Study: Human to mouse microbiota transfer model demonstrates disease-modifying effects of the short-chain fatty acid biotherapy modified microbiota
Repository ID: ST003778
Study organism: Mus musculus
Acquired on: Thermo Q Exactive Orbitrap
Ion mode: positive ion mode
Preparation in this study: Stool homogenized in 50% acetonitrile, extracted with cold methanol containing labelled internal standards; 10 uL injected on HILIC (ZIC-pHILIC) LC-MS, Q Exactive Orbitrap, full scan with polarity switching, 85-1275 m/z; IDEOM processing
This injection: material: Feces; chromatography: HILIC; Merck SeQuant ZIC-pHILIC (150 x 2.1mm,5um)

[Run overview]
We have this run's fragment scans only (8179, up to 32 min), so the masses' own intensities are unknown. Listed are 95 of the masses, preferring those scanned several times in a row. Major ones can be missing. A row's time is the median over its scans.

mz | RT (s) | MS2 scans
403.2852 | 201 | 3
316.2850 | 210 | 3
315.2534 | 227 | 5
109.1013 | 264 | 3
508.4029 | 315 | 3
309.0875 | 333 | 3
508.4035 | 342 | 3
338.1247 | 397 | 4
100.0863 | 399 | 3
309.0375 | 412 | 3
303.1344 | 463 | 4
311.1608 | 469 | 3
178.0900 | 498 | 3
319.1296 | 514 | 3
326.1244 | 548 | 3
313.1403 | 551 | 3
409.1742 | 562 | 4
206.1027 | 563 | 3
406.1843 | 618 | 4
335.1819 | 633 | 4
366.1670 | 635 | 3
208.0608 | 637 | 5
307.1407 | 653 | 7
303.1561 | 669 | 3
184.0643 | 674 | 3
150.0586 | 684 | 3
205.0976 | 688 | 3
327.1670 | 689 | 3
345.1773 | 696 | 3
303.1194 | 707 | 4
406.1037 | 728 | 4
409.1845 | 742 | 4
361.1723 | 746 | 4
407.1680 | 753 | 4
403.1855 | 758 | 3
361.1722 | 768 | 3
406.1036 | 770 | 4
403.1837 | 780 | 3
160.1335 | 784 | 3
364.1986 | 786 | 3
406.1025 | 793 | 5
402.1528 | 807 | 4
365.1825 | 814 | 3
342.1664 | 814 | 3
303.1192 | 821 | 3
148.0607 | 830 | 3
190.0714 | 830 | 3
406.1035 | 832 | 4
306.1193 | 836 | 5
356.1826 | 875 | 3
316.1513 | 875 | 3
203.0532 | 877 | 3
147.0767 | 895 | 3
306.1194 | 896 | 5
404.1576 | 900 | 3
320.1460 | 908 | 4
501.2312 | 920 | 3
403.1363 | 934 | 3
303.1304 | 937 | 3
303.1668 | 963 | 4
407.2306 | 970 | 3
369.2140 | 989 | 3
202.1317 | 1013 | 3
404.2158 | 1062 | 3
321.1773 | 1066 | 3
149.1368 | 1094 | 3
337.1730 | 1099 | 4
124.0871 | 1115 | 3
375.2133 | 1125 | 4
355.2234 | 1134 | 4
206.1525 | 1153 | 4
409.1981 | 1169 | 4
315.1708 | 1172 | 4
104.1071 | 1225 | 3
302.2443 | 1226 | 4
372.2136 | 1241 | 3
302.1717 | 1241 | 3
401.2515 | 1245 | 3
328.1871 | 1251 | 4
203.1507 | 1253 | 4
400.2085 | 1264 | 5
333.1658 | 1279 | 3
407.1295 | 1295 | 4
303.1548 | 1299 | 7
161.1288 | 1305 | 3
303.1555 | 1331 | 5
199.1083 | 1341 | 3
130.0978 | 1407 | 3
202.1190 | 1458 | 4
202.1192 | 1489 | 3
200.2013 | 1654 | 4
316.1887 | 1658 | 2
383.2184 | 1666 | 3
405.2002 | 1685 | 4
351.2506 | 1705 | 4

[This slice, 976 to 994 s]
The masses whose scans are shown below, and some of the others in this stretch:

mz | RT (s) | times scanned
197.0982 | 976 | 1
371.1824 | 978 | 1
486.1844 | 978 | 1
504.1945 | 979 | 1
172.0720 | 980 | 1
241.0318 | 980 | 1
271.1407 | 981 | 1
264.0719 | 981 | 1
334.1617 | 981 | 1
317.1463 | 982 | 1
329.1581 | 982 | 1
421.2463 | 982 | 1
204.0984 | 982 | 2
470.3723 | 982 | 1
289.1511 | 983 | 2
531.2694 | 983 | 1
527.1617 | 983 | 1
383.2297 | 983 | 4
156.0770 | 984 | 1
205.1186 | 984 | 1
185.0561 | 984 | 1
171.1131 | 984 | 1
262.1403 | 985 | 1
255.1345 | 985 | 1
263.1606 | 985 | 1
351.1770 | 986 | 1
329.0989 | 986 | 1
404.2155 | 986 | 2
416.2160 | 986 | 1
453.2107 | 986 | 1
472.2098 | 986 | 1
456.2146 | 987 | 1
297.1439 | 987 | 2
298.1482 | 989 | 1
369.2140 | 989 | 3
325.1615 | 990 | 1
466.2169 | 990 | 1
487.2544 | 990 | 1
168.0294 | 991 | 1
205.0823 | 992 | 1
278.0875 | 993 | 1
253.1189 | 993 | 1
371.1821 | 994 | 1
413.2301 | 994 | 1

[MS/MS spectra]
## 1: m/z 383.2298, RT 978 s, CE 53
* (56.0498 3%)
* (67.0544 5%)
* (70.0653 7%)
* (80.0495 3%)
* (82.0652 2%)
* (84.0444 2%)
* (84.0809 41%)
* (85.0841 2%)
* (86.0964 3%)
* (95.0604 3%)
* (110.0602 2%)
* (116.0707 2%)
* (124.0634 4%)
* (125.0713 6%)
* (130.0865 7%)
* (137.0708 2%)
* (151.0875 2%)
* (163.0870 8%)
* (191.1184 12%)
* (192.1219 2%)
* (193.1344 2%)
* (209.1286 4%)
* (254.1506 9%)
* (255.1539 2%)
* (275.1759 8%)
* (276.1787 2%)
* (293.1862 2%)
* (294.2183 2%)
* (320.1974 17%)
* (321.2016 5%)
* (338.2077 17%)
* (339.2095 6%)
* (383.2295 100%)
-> C18H31N4O5+; most likely C18H30N4O5 as [M+H]+. No structure assigned.
Assigned peaks:
56.0498 = C3H6N+
67.0544 = C5H7+
70.0653 = C4H8N+
80.0495 = C5H6N+
82.0652 = C5H8N+
84.0444 = C4H6NO+
84.0809 = C5H10N+
86.0964 = C5H12N+
95.0604 = C5H7N2+
110.0602 = C6H8NO+
116.0707 = C5H10NO2+
125.0713 = C6H9N2O+
130.0865 = C6H12NO2+
137.0708 = C7H9N2O+
151.0875 = C8H11N2O+
163.0870 = C9H11N2O+
191.1184 = C11H15N2O+
193.1344 = C11H17N2O+
209.1286 = C11H17N2O2+
254.1506 = C12H20N3O3+
275.1759 = C16H23N2O2+
293.1862 = C16H25N2O3+ loss of C2H6N2O2
294.2183 = C16H28N3O2+ loss of C2H3NO3
320.1974 = C17H26N3O3+ loss of CH5NO2
338.2077 = C17H28N3O4+ loss of CH3NO
383.2295 = C18H31N4O5+ precursor

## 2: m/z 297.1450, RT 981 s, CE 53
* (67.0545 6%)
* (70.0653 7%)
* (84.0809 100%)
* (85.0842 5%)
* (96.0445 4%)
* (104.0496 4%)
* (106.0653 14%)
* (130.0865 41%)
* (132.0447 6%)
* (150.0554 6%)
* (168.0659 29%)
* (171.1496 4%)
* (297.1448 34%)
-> Ion formula probably C14H21N2O5+.
Assigned peaks:
67.0545 = C5H7+
70.0653 = C4H8N+
84.0809 = C5H10N+
96.0445 = C5H6NO+
104.0496 = C7H6N+
106.0653 = C7H8N+
130.0865 = C6H12NO2+
132.0447 = C8H6NO+
150.0554 = C8H8NO2+
168.0659 = C8H10NO3+
297.1448 = C14H21N2O5+ precursor

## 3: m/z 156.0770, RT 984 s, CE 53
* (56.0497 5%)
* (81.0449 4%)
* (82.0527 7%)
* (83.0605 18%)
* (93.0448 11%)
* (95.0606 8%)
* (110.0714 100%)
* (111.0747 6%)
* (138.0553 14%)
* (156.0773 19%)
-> histidine, C6H9N3O2, [M+H]+, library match (level 2). SMILES NC(Cc1cnc[nH]1)C(=O)O.
Assigned peaks:
56.0497 = C3H6N+
81.0449 = C4H5N2+ (piece *Cc1cnc[nH]1)
83.0605 = C4H7N2+ (piece *Cc1cnc[nH]1)
93.0448 = C5H5N2+ loss of CH5NO2
95.0606 = C5H7N2+ loss of CH3NO2
110.0714 = C5H8N3+ histidine immonium
156.0773 = C6H10N3O2+ precursor

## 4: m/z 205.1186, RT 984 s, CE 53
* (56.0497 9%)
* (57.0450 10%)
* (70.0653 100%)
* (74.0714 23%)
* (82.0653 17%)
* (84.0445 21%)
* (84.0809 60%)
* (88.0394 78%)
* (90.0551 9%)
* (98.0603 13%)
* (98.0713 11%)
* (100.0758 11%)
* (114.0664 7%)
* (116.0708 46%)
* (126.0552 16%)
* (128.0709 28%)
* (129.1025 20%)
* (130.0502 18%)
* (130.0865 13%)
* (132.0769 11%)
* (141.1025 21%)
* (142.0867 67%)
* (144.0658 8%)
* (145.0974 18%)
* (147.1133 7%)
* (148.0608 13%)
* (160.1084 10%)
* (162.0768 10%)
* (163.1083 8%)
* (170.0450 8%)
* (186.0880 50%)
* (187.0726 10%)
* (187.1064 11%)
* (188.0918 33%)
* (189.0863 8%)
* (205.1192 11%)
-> C8H17N2O4+; most likely C8H16N2O4 as [M+H]+. No structure assigned. Likely class: Carboxylic acids and derivatives.
Assigned peaks:
56.0497 = C3H6N+
57.0450 = C2H5N2+
70.0653 = C4H8N+
82.0653 = C5H8N+
84.0445 = C4H6NO+
84.0809 = C5H10N+
88.0394 = C3H6NO2+
90.0551 = C3H8NO2+
98.0603 = C5H8NO+
100.0758 = C5H10NO+
116.0708 = C5H10NO2+ loss of C3H7NO2
126.0552 = C6H8NO2+
128.0709 = C6H10NO2+ loss of C2H7NO2
129.1025 = C6H13N2O+ loss of C2H4O3
130.0502 = C5H8NO3+ loss of C3H9NO
130.0865 = C6H12NO2+ loss of C2H5NO2
141.1025 = C7H13N2O+ loss of CH2O2 + H2O
142.0867 = C7H12NO2+ loss of CH5NO2
144.0658 = C6H10NO3+ loss of C2H7NO
145.0974 = C6H13N2O2+ loss of C2H4O2
147.1133 = C6H15N2O2+ loss of C2H2O2
148.0608 = C5H10NO4+ loss of C3H7N
162.0768 = C6H12NO4+ loss of C2H5N
163.1083 = C6H15N2O3+ loss of C2H2O
188.0918 = C8H14NO4+ loss of NH3
189.0863 = C7H13N2O4+ loss of CH4
205.1192 = C8H17N2O4+ precursor

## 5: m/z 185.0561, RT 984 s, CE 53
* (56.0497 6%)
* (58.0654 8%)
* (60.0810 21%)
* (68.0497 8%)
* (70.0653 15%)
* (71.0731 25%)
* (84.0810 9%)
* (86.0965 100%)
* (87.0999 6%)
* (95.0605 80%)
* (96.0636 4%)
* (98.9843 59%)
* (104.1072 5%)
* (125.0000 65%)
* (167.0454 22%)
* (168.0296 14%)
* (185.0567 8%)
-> Ion formula probably C7H9N2O4+.

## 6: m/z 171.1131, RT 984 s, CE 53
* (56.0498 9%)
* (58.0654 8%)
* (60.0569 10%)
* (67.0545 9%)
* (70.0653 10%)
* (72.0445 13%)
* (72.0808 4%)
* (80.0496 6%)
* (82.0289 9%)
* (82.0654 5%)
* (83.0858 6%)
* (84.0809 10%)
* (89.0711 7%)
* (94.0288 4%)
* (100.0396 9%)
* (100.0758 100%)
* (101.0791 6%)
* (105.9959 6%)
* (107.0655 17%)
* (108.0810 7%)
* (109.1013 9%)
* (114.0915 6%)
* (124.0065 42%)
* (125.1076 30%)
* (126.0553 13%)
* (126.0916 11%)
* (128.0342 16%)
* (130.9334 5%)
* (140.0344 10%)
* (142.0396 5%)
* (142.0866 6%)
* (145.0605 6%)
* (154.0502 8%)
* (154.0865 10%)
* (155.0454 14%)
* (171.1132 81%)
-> Ion formula C8H15N2O2+; adduct and structure open.
Assigned peaks:
56.0498 = C3H6N+
58.0654 = C3H8N+
67.0545 = C5H7+
70.0653 = C4H8N+
72.0445 = C3H6NO+ loss of C5H9NO
72.0808 = C4H10N+ loss of C4H5NO2
80.0496 = C5H6N+ loss of C3H9NO2
82.0289 = C4H4NO+ loss of C4H11NO
82.0654 = C5H8N+ loss of C3H7NO2
83.0858 = C6H11+ loss of C2H4N2O2
84.0809 = C5H10N+ loss of C3H5NO2
89.0711 = C3H9N2O+ loss of C5H6O
94.0288 = C5H4NO+
100.0396 = C4H6NO2+ loss of C4H9N
100.0758 = C5H10NO+ loss of C3H5NO
108.0810 = C7H10N+ loss of CH5NO2
114.0915 = C6H12NO+ loss of C2H3NO
125.1076 = C7H13N2+ loss of CH2O2
126.0553 = C6H8NO2+ loss of C2H7N
126.0916 = C7H12NO+ loss of CH3NO
142.0866 = C7H12NO2+ loss of CH3N
154.0865 = C8H12NO2+ loss of NH3
171.1132 = C8H15N2O2+ precursor

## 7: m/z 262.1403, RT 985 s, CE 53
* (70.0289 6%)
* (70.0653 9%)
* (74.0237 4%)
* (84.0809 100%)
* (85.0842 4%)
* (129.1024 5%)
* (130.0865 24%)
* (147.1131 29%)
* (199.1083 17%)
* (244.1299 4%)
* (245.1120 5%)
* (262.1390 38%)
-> C10H20N3O5+; most likely C10H19N3O5 as [M+H]+. No structure assigned.
Assigned peaks:
70.0289 = C3H4NO+
70.0653 = C4H8N+
74.0237 = C2H4NO2+
84.0809 = C5H10N+
129.1024 = C6H13N2O+
130.0865 = C6H12NO2+
147.1131 = C6H15N2O2+
199.1083 = C9H15N2O3+ loss of CH5NO2
244.1299 = C10H18N3O4+ loss of H2O
262.1390 = C10H20N3O5+ precursor
Ranked candidates for C10H19N3O5 [M+H]+:
0.48 Aspartylysine, NCCCCC(NC(=O)CC(N)C(=O)O)C(=O)O
0.03 Alpha-Aspartyl-lysine, NCCCCC(NC(=O)C(N)CC(=O)O)C(=O)O
0.49 none of these

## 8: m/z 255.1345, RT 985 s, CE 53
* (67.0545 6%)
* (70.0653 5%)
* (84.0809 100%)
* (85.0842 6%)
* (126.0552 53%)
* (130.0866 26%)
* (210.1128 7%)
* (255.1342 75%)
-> Ion formula C12H19N2O4+; adduct and structure open.
Assigned peaks:
67.0545 = C5H7+
70.0653 = C4H8N+
84.0809 = C5H10N+
126.0552 = C6H8NO2+
130.0866 = C6H12NO2+
210.1128 = C11H16NO3+ loss of CH3NO
255.1342 = C12H19N2O4+ precursor

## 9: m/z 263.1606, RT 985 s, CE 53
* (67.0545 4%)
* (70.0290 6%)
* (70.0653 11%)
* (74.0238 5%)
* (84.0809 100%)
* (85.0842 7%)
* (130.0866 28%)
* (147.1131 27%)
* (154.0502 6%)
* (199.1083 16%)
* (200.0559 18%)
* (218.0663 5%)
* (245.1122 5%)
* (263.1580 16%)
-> C11H23N2O5+; most likely C11H22N2O5 as [M+H]+. No structure assigned. Likely class: Carboxylic acids and derivatives.
Assigned peaks:
67.0545 = C5H7+
70.0290 = C3H4NO+
70.0653 = C4H8N+
74.0238 = C2H4NO2+
84.0809 = C5H10N+
130.0866 = C6H12NO2+
147.1131 = C6H15N2O2+
199.1083 = C9H15N2O3+
263.1580 = C11H23N2O5+ precursor

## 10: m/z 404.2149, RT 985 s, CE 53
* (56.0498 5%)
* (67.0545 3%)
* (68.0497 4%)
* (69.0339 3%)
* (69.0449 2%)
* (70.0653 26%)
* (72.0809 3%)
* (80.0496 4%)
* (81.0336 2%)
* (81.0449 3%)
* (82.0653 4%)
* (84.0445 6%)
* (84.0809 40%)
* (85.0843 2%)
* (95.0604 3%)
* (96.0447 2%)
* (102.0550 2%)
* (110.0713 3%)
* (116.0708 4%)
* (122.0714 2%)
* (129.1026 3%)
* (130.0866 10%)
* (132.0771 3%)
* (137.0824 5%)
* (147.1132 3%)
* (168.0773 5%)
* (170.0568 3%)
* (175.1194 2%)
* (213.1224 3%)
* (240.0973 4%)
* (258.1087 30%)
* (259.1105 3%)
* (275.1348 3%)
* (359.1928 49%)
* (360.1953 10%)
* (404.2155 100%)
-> Ion formula probably C16H30N5O7+. This spectrum alone may not be enough to confirm it.
Assigned peaks:
56.0498 = C3H6N+
67.0545 = C5H7+
68.0497 = C4H6N+
69.0339 = C4H5O+
69.0449 = C3H5N2+
70.0653 = C4H8N+
72.0809 = C4H10N+
80.0496 = C5H6N+
81.0336 = C5H5O+
81.0449 = C4H5N2+
82.0653 = C5H8N+
84.0445 = C4H6NO+
84.0809 = C5H10N+
95.0604 = C5H7N2+
96.0447 = C5H6NO+
102.0550 = C4H8NO2+
110.0713 = C5H8N3+
116.0708 = C5H10NO2+
122.0714 = C6H8N3+
129.1026 = C6H13N2O+
130.0866 = C6H12NO2+
132.0771 = C4H10N3O2+
137.0824 = C6H9N4+
147.1132 = C6H15N2O2+
168.0773 = C7H10N3O2+
170.0568 = C6H8N3O3+
175.1194 = C6H15N4O2+
240.0973 = C10H14N3O4+
258.1087 = C10H16N3O5+
275.1348 = C10H19N4O5+
359.1928 = C15H27N4O6+ loss of CH3NO
404.2155 = C16H30N5O7+ precursor

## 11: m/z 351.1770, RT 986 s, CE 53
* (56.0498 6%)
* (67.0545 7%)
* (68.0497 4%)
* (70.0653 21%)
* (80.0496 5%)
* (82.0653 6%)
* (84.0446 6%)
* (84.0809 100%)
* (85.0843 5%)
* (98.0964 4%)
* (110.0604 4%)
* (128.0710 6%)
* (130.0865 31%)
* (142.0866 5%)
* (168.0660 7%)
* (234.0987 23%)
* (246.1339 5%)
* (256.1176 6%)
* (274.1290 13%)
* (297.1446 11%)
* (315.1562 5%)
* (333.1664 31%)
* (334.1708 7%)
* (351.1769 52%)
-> C14H27N2O8+; most likely C14H26N2O8 as [M+H]+. No structure assigned.
Assigned peaks:
56.0498 = C3H6N+
67.0545 = C5H7+
68.0497 = C4H6N+
70.0653 = C4H8N+
80.0496 = C5H6N+
82.0653 = C5H8N+
84.0446 = C4H6NO+
84.0809 = C5H10N+
98.0964 = C6H12N+
110.0604 = C6H8NO+
128.0710 = C6H10NO2+
130.0865 = C6H12NO2+
142.0866 = C7H12NO2+
168.0660 = C8H10NO3+
246.1339 = C11H20NO5+
256.1176 = C12H18NO5+
274.1290 = C12H20NO6+ loss of C2H7NO2
297.1446 = C14H21N2O5+ loss of 3 H2O
315.1562 = C14H23N2O6+ loss of 2 H2O
333.1664 = C14H25N2O7+ loss of H2O
351.1769 = C14H27N2O8+ precursor

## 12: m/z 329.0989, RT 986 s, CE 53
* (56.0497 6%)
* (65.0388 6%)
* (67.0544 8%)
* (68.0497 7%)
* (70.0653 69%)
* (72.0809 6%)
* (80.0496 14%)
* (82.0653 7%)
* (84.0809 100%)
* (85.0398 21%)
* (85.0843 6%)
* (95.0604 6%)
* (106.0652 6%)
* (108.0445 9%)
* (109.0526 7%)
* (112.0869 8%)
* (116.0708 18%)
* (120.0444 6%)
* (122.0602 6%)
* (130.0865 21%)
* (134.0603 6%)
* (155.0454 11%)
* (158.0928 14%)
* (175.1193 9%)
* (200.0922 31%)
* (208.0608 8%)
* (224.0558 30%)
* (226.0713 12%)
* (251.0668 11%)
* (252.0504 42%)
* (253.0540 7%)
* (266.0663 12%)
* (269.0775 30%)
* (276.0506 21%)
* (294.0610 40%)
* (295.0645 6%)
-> Ion formula probably C13H17N2O8+. The spectrum may be mixed.
Assigned peaks:
56.0497 = C3H6N+
65.0388 = C5H5+
67.0544 = C5H7+
68.0497 = C4H6N+
70.0653 = C4H8N+
72.0809 = C4H10N+
80.0496 = C5H6N+
82.0653 = C5H8N+
84.0809 = C5H10N+
85.0398 = C3H5N2O+
95.0604 = C5H7N2+
106.0652 = C7H8N+
108.0445 = C6H6NO+
116.0708 = C5H10NO2+
120.0444 = C7H6NO+
122.0602 = C7H8NO+
130.0865 = C6H12NO2+
134.0603 = C8H8NO+
155.0454 = C6H7N2O3+
200.0922 = C9H14NO4+
208.0608 = C10H10NO4+
224.0558 = C10H10NO5+
226.0713 = C10H12NO5+
251.0668 = C11H11N2O5+ loss of C2H6O3
252.0504 = C11H10NO6+ loss of C2H7NO2
266.0663 = C12H12NO6+ loss of CH5NO2
269.0775 = C11H13N2O6+ loss of C2H4O2
276.0506 = C13H10NO6+ loss of 2 H2O + NH3
294.0610 = C13H12NO7+ loss of H2O + NH3

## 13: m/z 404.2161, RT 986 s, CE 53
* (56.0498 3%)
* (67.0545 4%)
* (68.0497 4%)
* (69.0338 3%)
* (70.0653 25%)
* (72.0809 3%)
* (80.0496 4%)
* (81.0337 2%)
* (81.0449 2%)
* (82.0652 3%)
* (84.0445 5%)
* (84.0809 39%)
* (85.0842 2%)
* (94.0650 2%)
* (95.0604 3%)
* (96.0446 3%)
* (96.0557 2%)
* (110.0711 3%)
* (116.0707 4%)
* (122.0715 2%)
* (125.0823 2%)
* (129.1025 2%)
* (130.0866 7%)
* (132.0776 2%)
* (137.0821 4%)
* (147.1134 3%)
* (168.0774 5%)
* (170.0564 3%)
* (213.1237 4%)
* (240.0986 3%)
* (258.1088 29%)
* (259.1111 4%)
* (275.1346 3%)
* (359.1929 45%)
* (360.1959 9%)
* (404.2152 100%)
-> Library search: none. Candidate ion formulas, none certain: C16H30N5O7+ 0.14. Low-mass fragments fit 170.0564 C6H8N3O3+, 168.0774 C7H10N3O2+, 147.1134 C6H15N2O2+, 137.0821 C6H9N4+, 130.0866 C6H12NO2+, 129.1025 C6H13N2O+, 116.0707 C5H10NO2+, 110.0711 C5H8N3+, 96.0446 C5H6NO+, 95.0604 C5H7N2+, 84.0809 C5H10N+, 84.0445 C4H6NO+, 82.0652 C5H8N+, 81.0449 C4H5N2+, 81.0337 C5H5O+, 80.0496 C5H6N+, 72.0809 C4H10N+, 70.0653 C4H8N+, 69.0338 C4H5O+, 68.0497 C4H6N+, 67.0545 C5H7+, 56.0498 C3H6N+. Possible markers: 84.0809 (lysine or pipecolate immonium), 70.0653 (proline immonium).

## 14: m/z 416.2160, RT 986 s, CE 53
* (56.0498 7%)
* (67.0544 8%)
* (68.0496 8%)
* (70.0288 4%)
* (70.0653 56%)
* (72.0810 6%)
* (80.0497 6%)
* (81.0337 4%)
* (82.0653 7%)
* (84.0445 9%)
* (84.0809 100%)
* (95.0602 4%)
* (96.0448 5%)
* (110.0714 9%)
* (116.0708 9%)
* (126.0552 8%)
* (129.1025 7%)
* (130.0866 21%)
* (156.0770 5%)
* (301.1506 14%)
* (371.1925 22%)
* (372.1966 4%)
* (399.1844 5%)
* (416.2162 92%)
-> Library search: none. Candidate ion formulas, none certain: C17H30N5O7+ 0.15; C20H31N3NaO5+ 0.08. Low-mass fragments fit 130.0866 C6H12NO2+, 129.1025 C6H13N2O+, 126.0552 C6H8NO2+, 116.0708 C5H10NO2+, 110.0714 C5H8N3+, 84.0809 C5H10N+, 84.0445 C4H6NO+, 82.0653 C5H8N+, 80.0497 C5H6N+, 72.0810 C4H10N+, 70.0653 C4H8N+, 68.0496 C4H6N+, 67.0544 C5H7+, 56.0498 C3H6N+. Possible markers: 84.0809 (lysine or pipecolate immonium), 70.0653 (proline immonium).

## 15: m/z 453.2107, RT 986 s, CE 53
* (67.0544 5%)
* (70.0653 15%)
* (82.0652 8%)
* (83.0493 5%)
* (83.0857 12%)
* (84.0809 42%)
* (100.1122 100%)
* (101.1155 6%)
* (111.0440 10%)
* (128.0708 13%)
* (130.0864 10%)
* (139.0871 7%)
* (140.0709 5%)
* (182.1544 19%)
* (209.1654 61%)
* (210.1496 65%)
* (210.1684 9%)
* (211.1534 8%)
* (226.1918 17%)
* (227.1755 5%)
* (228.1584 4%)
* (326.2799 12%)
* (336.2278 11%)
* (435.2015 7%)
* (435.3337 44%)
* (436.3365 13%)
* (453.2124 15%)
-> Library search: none. No formula scored well. Low-mass fragments fit 139.0871 C7H11N2O+, 130.0864 C6H12NO2+, 128.0708 C6H10NO2+, 111.0440 C6H7O2+, 100.1122 C6H14N+, 84.0809 C5H10N+, 83.0857 C6H11+, 82.0652 C5H8N+, 70.0653 C4H8N+, 67.0544 C5H7+. Possible markers: 84.0809 (lysine or pipecolate immonium), 70.0653 (proline immonium). The spectrum may be mixed.

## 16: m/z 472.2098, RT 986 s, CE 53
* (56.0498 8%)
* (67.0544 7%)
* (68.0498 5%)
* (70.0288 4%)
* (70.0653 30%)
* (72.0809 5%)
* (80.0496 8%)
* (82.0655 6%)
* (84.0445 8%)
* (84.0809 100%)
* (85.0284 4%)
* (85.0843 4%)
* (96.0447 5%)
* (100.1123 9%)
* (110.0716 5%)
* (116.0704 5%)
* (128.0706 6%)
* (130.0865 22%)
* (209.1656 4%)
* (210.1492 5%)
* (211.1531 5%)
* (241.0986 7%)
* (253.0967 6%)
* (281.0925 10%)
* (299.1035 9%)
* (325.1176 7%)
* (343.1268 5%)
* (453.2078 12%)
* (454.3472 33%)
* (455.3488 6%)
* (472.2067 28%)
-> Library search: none. No formula scored well. Low-mass fragments fit 130.0865 C6H12NO2+, 128.0706 C6H10NO2+, 110.0716 C5H8N3+, 100.1123 C6H14N+, 84.0809 C5H10N+, 84.0445 C4H6NO+, 82.0655 C5H8N+, 80.0496 C5H6N+, 72.0809 C4H10N+, 70.0653 C4H8N+, 67.0544 C5H7+, 56.0498 C3H6N+. Possible markers: 84.0809 (lysine or pipecolate immonium), 70.0653 (proline immonium).

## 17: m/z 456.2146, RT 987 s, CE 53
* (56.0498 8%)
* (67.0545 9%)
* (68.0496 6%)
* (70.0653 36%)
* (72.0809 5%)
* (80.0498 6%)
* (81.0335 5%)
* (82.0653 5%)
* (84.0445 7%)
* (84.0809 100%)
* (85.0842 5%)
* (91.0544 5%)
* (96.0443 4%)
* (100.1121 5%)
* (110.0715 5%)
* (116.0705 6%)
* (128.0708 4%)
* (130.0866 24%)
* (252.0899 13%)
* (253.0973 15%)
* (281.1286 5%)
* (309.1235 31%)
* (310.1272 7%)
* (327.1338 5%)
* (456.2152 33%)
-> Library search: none. Candidate ion formulas, none certain: C24H30N3O6+ 0.10. Low-mass fragments fit 130.0866 C6H12NO2+, 116.0705 C5H10NO2+, 110.0715 C5H8N3+, 91.0544 C7H7+, 84.0809 C5H10N+, 84.0445 C4H6NO+, 82.0653 C5H8N+, 80.0498 C5H6N+, 70.0653 C4H8N+, 68.0496 C4H6N+, 67.0545 C5H7+, 56.0498 C3H6N+. Possible markers: 84.0809 (lysine or pipecolate immonium), 70.0653 (proline immonium).

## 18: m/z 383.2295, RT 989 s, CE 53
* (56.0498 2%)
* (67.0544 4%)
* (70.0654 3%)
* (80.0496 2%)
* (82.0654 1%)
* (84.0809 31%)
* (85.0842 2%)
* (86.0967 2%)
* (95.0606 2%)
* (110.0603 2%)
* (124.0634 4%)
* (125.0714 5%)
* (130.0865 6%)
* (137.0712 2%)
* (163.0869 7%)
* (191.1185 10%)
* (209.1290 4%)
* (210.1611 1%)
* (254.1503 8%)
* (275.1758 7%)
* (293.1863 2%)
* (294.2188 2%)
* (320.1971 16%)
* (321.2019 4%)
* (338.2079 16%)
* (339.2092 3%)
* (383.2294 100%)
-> C18H31N4O5+; most likely C18H30N4O5 as [M+H]+. No structure assigned.
Assigned peaks:
56.0498 = C3H6N+
67.0544 = C5H7+
70.0654 = C4H8N+
80.0496 = C5H6N+
82.0654 = C5H8N+
84.0809 = C5H10N+
86.0967 = C5H12N+
95.0606 = C5H7N2+
110.0603 = C6H8NO+
124.0634 = C6H8N2O+•
125.0714 = C6H9N2O+
130.0865 = C6H12NO2+
137.0712 = C7H9N2O+
163.0869 = C9H11N2O+
191.1185 = C11H15N2O+
209.1290 = C11H17N2O2+
210.1611 = C11H20N3O+
254.1503 = C12H20N3O3+
275.1758 = C16H23N2O2+
293.1863 = C16H25N2O3+ loss of C2H6N2O2
294.2188 = C16H28N3O2+ loss of C2H3NO3
320.1971 = C17H26N3O3+ loss of CH5NO2
338.2079 = C17H28N3O4+ loss of CH3NO
383.2294 = C18H31N4O5+ precursor

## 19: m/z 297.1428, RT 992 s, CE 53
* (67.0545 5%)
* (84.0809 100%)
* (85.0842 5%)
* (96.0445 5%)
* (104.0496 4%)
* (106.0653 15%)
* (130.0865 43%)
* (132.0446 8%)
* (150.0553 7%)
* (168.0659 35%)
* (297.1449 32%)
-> Ion formula probably C14H21N2O5+.
Assigned peaks:
67.0545 = C5H7+
84.0809 = C5H10N+
96.0445 = C5H6NO+
104.0496 = C7H6N+
106.0653 = C7H8N+
130.0865 = C6H12NO2+
132.0446 = C8H6NO+
150.0553 = C8H8NO2+
168.0659 = C8H10NO3+
297.1449 = C14H21N2O5+ precursor

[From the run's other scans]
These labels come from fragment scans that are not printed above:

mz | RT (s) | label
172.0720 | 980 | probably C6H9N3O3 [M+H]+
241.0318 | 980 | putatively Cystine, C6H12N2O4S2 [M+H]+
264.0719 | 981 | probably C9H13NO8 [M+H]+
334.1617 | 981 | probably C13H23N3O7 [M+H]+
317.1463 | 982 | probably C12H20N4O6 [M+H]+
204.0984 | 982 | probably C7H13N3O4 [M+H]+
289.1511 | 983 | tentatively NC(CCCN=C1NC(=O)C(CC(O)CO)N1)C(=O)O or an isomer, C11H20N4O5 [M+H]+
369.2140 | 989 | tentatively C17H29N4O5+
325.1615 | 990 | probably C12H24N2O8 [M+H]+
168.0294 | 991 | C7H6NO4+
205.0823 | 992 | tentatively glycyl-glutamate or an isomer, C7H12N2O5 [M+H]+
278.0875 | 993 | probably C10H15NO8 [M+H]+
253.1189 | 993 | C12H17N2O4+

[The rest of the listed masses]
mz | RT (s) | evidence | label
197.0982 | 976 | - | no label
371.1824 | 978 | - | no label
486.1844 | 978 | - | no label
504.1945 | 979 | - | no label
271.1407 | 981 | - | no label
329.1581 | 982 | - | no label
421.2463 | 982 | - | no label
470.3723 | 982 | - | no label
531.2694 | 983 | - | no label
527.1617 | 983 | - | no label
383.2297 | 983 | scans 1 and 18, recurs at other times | probably C18H30N4O5 [M+H]+ (perhaps background, or a peak's tail)
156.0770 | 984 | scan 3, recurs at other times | putatively histidine, C6H9N3O2 [M+H]+ (perhaps background, or a peak's tail)
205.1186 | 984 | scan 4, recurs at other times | probably C8H16N2O4 [M+H]+ (perhaps background, or a peak's tail)
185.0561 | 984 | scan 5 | tentatively C7H9N2O4+
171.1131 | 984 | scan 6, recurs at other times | C8H15N2O2+ (perhaps background, or a peak's tail)
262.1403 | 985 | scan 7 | probably C10H19N3O5 [M+H]+
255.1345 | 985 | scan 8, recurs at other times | C12H19N2O4+ (perhaps background, or a peak's tail)
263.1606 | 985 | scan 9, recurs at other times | probably C11H22N2O5 [M+H]+ (perhaps background, or a peak's tail)
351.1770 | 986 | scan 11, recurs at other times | probably C14H26N2O8 [M+H]+ (perhaps background, or a peak's tail)
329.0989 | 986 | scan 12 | tentatively C13H17N2O8+ (the spectrum may be mixed)
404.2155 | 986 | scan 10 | tentatively C16H30N5O7+
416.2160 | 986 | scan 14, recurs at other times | no label (perhaps background, or a peak's tail)
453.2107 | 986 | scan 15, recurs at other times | no label (perhaps background, or a peak's tail)
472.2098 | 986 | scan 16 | no label
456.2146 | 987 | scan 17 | no label
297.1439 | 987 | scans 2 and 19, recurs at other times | tentatively C14H21N2O5+ (perhaps background, or a peak's tail)
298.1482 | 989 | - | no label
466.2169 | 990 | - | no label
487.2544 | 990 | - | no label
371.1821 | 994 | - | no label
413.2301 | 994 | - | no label